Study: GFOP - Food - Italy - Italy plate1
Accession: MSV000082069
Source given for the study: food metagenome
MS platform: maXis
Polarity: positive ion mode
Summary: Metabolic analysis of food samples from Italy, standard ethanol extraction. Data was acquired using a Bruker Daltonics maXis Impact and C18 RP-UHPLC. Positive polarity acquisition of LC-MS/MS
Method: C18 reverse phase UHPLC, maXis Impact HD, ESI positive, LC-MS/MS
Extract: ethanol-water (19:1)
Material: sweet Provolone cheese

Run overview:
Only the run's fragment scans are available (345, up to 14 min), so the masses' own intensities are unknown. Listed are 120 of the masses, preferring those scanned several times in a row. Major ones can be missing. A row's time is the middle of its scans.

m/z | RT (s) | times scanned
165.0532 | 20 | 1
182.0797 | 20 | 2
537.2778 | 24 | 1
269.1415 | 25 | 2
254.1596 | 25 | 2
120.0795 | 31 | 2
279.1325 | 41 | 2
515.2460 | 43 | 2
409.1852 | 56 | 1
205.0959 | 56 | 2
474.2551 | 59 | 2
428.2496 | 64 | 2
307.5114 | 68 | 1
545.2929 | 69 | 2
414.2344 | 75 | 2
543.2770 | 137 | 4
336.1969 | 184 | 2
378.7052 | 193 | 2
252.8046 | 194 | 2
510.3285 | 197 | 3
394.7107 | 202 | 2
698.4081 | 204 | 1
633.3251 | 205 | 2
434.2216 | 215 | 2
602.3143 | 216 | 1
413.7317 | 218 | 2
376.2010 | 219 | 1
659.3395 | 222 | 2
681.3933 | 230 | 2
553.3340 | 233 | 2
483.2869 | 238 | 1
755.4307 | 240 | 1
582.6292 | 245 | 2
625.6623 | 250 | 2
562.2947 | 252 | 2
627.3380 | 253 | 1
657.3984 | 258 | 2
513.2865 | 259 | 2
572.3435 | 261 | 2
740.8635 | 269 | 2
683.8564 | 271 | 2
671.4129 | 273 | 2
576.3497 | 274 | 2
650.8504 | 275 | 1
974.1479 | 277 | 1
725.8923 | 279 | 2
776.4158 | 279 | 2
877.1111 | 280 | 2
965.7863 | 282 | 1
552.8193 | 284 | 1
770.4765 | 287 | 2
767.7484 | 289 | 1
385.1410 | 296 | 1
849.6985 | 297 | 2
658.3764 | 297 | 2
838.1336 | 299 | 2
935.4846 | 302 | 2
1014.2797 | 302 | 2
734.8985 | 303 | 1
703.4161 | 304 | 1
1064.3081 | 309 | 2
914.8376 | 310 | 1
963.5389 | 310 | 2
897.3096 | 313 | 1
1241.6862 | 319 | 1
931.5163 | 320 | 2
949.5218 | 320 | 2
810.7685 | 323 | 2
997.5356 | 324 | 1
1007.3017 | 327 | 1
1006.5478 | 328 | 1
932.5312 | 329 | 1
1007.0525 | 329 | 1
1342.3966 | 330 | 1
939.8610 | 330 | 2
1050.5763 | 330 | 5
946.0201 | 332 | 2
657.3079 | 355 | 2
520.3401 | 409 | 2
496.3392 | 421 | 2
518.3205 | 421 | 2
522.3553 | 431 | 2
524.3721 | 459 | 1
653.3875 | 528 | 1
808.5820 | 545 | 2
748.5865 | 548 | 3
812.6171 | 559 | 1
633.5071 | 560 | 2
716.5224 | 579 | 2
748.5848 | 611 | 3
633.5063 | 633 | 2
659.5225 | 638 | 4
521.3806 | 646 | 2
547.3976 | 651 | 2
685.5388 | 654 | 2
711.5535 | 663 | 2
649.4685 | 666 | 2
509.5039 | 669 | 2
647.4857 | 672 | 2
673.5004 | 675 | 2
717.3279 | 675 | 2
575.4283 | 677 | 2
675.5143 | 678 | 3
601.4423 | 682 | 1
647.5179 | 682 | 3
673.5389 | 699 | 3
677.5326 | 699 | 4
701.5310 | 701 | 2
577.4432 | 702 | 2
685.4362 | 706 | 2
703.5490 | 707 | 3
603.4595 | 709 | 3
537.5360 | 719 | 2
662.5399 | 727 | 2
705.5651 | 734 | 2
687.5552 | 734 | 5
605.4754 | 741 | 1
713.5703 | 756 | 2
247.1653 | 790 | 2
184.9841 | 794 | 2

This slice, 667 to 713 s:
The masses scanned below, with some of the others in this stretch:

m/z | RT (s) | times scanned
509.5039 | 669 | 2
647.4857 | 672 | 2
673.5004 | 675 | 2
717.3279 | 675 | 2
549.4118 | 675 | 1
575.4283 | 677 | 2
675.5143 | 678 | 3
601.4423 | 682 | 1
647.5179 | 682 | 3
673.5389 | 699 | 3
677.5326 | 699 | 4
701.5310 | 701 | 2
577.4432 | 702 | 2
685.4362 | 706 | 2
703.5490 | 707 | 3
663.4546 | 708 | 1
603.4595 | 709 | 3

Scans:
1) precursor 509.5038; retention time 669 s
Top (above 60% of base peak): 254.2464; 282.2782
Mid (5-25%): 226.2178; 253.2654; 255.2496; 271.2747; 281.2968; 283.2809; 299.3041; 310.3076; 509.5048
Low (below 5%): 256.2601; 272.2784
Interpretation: Tentatively N-[2-(tetradecanoylamino)ethyl]hexadecanamide, CCCCCCCCCCCCCCCC(=O)NCCNC(=O)CCCCCCCCCCCCC or a related isomer (C32H64N2O2, [M+H]+). Estimated probability 0.50. Likely class: Fatty Acyls.
Peaks: 509.5048 C32H65N2O2+ (precursor) | 310.3076 C20H40NO+ | 299.3041 C18H39N2O+ | 282.2782 C18H36NO+ | 271.2747 C16H35N2O+ | 256.2601 C16H34NO+ | 254.2464 C16H32NO+

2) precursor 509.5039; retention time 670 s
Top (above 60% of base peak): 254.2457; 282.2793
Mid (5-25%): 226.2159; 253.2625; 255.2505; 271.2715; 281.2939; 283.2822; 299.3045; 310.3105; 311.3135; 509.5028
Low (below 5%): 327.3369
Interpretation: Tentatively N-[2-(tetradecanoylamino)ethyl]hexadecanamide, CCCCCCCCCCCCCCCC(=O)NCCNC(=O)CCCCCCCCCCCCC or a related isomer (C32H64N2O2, [M+H]+). Estimated probability 0.50. Likely class: Fatty Acyls.
Peaks: 509.5028 C32H65N2O2+ (precursor) | 327.3369 C20H43N2O+ | 310.3105 C20H40NO+ | 299.3045 C18H39N2O+ | 282.2793 C18H36NO+ | 281.2939 C18H37N2+ | 271.2715 C16H35N2O+ | 254.2457 C16H32NO+ | 253.2625 C16H33N2+ | 226.2159 C14H28NO+

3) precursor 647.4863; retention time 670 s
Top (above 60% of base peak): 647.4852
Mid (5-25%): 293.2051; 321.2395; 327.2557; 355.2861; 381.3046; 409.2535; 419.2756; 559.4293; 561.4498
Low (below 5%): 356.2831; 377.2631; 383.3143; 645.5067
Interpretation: Ion formula probably C37H68NaO7+.
Peaks: 647.4852 C37H68NaO7+ (precursor) | 419.2756 C23H40NaO5+ | 383.3143 C23H43O4+

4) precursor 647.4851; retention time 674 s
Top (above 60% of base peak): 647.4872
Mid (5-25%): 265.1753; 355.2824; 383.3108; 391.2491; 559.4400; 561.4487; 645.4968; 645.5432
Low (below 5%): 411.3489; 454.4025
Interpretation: Ion formula probably C37H68NaO7+. This scan alone may not settle the call.

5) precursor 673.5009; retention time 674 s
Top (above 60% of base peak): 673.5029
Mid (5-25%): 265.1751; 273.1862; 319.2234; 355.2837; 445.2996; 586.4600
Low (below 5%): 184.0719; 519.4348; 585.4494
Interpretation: Ion formula probably C39H70NaO7+.
Peaks: 673.5029 C39H70NaO7+ (precursor) | 355.2837 C21H39O4+

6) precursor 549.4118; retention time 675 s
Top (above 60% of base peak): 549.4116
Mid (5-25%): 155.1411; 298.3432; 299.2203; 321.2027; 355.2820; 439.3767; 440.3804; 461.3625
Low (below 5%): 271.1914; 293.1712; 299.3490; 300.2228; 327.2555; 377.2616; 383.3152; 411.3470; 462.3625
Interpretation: Ion formula probably C31H58NaO6+.
Peaks: 549.4116 C31H58NaO6+ (precursor) | 461.3625 C29H49O4+ | 439.3767 C27H51O4+ | 411.3470 C25H47O4+ | 383.3152 C23H43O4+ | 377.2616 C21H38NaO4+ | 321.2027 C17H30NaO4+ | 299.2203 C17H31O4+ | 155.1411 C10H19O+

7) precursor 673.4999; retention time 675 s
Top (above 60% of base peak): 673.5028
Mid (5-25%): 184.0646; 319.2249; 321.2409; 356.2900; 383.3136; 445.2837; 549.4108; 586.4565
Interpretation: Ion formula probably C39H70NaO7+.
Peaks: 673.5028 C39H70NaO7+ (precursor) | 445.2837 C25H42NaO5+ | 321.2409 C20H33O3+

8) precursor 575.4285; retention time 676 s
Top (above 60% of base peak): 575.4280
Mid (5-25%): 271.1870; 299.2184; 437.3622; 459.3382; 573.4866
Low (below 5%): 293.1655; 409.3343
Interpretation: Ion formula probably C33H60NaO6+.
Peaks: 575.4280 C33H60NaO6+ (precursor) | 459.3382 C27H48NaO4+ | 437.3622 C27H49O4+

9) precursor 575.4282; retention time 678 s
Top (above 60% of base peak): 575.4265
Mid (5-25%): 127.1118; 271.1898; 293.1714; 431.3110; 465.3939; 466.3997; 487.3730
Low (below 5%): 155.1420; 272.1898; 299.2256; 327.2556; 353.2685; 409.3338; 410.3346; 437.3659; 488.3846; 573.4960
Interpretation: Ion formula probably C33H60NaO6+.
Peaks: 575.4265 C33H60NaO6+ (precursor) | 465.3939 C29H53O4+ | 431.3110 C25H44NaO4+ | 353.2685 C21H37O4+ | 271.1898 C15H27O4+ | 155.1420 C10H19O+ | 127.1118 C8H15O+

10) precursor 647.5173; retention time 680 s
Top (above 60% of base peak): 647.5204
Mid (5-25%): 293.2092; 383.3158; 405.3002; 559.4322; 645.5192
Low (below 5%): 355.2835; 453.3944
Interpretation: Ion formula probably C38H72NaO6+.
Peaks: 647.5204 C38H72NaO6+ (precursor) | 559.4322 C33H60NaO5+ | 453.3944 C28H53O4+ | 383.3158 C23H43O4+ | 355.2835 C21H39O4+

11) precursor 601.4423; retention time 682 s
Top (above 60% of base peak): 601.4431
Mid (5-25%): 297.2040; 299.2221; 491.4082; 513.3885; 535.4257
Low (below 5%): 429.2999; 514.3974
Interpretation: Ion formula probably C35H62NaO6+.
Peaks: 601.4431 C35H62NaO6+ (precursor) | 491.4082 C31H55O4+ | 299.2221 C17H31O4+

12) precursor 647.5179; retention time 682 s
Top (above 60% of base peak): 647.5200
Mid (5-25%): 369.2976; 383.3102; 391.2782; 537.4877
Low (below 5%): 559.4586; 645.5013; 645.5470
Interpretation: Ion formula probably C40H71O6+. This scan alone may not settle the call. Estimated probability 0.67.
Peaks: 647.5200 C40H71O6+ (precursor) | 537.4877 C34H65O4+ | 391.2782 C24H39O4+ | 383.3102 C23H43O4+ | 369.2976 C22H41O4+

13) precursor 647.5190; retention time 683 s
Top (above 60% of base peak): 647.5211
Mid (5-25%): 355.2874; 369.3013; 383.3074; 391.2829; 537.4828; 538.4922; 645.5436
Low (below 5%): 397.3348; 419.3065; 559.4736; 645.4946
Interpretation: Ion formula probably C40H71O6+. This scan alone may not settle the call.

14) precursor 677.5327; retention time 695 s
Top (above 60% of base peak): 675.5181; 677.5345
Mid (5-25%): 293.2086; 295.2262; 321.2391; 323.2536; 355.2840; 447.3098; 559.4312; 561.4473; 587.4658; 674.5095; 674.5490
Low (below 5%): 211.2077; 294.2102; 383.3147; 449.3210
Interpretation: Candidate ion formulas, none certain: C41H73O7+ 0.43.

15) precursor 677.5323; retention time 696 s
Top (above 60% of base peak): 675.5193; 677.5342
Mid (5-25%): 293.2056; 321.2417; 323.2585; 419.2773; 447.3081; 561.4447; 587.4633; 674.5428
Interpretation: Ion formula probably C39H74NaO7+.

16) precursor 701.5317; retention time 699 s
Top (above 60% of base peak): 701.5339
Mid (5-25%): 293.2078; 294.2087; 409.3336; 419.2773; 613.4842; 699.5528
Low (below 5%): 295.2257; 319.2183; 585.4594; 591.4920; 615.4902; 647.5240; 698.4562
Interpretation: Ion formula probably C41H74NaO7+. This scan alone may not settle the call. Estimated probability 0.80.
Peaks: 701.5339 C41H74NaO7+ (precursor) | 647.5240 C40H71O6+ | 319.2183 C18H32NaO3+ | 295.2257 C18H31O3+

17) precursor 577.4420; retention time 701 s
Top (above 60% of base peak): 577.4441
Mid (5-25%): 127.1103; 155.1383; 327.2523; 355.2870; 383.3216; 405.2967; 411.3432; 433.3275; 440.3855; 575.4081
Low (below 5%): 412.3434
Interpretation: Ion C33H62NaO6+, likely [M+Na]+ of C33H62O6; structure open. Estimated probability 0.92. Likely class: Glycerolipids.
Peaks: 577.4441 C33H62NaO6+ (precursor) | 433.3275 C25H46NaO4+ | 405.2967 C23H42NaO4+ | 383.3216 C25H44NaO+ | 327.2523 C19H35O4+ | 127.1103 C8H15O+

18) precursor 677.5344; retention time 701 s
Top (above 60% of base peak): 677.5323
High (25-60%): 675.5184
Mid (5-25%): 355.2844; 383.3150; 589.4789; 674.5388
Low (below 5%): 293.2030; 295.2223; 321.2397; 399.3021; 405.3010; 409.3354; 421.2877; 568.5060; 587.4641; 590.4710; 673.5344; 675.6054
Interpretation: Ion formula probably C39H74NaO7+.

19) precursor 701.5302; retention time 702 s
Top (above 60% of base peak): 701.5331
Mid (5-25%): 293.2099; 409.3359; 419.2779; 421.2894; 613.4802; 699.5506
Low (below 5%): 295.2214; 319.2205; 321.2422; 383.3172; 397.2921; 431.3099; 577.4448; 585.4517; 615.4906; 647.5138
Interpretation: Ion formula probably C41H74NaO7+. This scan alone may not settle the call. Estimated probability 0.78.
Peaks: 701.5331 C41H74NaO7+ (precursor) | 419.2779 C25H39O5+ | 409.3359 C27H46NaO+ | 321.2422 C20H33O3+ | 293.2099 C18H29O3+

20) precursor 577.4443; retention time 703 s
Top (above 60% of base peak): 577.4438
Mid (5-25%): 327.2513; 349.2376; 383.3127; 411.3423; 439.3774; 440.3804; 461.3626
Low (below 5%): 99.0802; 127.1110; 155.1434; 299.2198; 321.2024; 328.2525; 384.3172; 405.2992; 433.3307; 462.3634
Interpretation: Ion C33H62NaO6+, likely [M+Na]+ of C33H62O6; structure open. Estimated probability 0.85. Likely class: Glycerolipids.
Peaks: 577.4438 C33H62NaO6+ (precursor) | 439.3774 C27H51O4+ | 327.2513 C19H35O4+ | 321.2024 C17H30NaO4+ | 127.1110 C8H15O+ | 99.0802 C6H11O+

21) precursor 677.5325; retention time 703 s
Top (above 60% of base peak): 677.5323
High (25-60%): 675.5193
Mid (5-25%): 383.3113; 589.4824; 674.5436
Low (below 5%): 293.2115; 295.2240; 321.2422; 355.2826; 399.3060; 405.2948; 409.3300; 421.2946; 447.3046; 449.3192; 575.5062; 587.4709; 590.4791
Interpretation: Ion formula probably C39H74NaO7+.

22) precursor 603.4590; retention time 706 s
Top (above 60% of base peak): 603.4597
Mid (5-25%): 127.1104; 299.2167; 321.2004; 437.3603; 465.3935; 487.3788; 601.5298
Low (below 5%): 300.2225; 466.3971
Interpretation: Ion formula probably C35H64NaO6+.
Peaks: 603.4597 C35H64NaO6+ (precursor) | 465.3935 C29H53O4+ | 127.1104 C8H15O+

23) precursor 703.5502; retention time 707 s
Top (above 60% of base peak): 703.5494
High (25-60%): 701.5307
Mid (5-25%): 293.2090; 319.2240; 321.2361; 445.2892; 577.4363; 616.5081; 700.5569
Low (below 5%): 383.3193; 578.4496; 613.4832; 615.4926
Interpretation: Not annotated.

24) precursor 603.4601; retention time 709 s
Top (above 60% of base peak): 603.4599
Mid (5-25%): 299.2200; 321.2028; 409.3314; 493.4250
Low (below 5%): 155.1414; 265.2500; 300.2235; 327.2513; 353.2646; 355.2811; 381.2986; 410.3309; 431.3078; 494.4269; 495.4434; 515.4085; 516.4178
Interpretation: Ion formula probably C35H64NaO6+.
Peaks: 603.4599 C35H64NaO6+ (precursor) | 515.4085 C33H55O4+ | 495.4434 C33H60NaO+ | 493.4250 C31H57O4+ | 431.3078 C25H44NaO4+ | 409.3314 C25H45O4+ | 381.2986 C23H41O4+ | 327.2513 C19H35O4+ | 299.2200 C17H31O4+ | 155.1414 C10H19O+

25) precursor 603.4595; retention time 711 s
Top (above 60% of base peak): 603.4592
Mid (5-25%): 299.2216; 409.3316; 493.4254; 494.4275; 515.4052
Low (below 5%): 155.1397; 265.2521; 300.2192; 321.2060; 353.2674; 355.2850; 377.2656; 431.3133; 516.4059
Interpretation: Ion formula probably C35H64NaO6+.
Peaks: 603.4592 C35H64NaO6+ (precursor) | 493.4254 C31H57O4+ | 431.3133 C25H44NaO4+ | 409.3316 C25H45O4+ | 353.2674 C21H37O4+ | 321.2060 C19H29O4+ | 299.2216 C17H31O4+ | 265.2521 C18H33O+ | 155.1397 C10H19O+

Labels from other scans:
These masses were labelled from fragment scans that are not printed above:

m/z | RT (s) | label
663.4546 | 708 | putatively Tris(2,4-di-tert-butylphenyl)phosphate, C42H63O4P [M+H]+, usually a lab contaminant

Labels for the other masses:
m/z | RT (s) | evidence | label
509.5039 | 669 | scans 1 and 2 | tentatively N-[2-(tetradecanoylamino)ethyl]hexadecanamide or an isomer, C32H64N2O2 [M+H]+, usually a lab contaminant
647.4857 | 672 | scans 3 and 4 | tentatively C37H68NaO7+
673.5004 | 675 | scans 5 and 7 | tentatively C39H70NaO7+
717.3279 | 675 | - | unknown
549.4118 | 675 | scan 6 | tentatively C31H58NaO6+
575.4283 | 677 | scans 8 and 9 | tentatively C33H60NaO6+
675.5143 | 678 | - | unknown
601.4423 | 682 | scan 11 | tentatively C35H62NaO6+
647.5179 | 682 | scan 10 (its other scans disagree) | tentatively C38H72NaO6+
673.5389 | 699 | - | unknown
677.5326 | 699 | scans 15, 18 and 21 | tentatively C39H74NaO7+
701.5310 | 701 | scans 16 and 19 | tentatively C41H74NaO7+
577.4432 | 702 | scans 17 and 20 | probably C33H62O6 [M+Na]+
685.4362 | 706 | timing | probably [M+Na]+ of the molecule that gives 663.4546 (putatively Tris(2,4-di-tert-butylphenyl)phosphate), usually a lab contaminant
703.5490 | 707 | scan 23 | unknown
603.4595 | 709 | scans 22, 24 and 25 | tentatively C35H64NaO6+

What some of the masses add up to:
- At 708 s, 2 masses probably come from one molecule, putatively Tris(2,4-di-tert-butylphenyl)phosphate (C42H63O4P), usually a lab contaminant: 663.4546 [M+H]+ and 685.4362 [M+Na]+.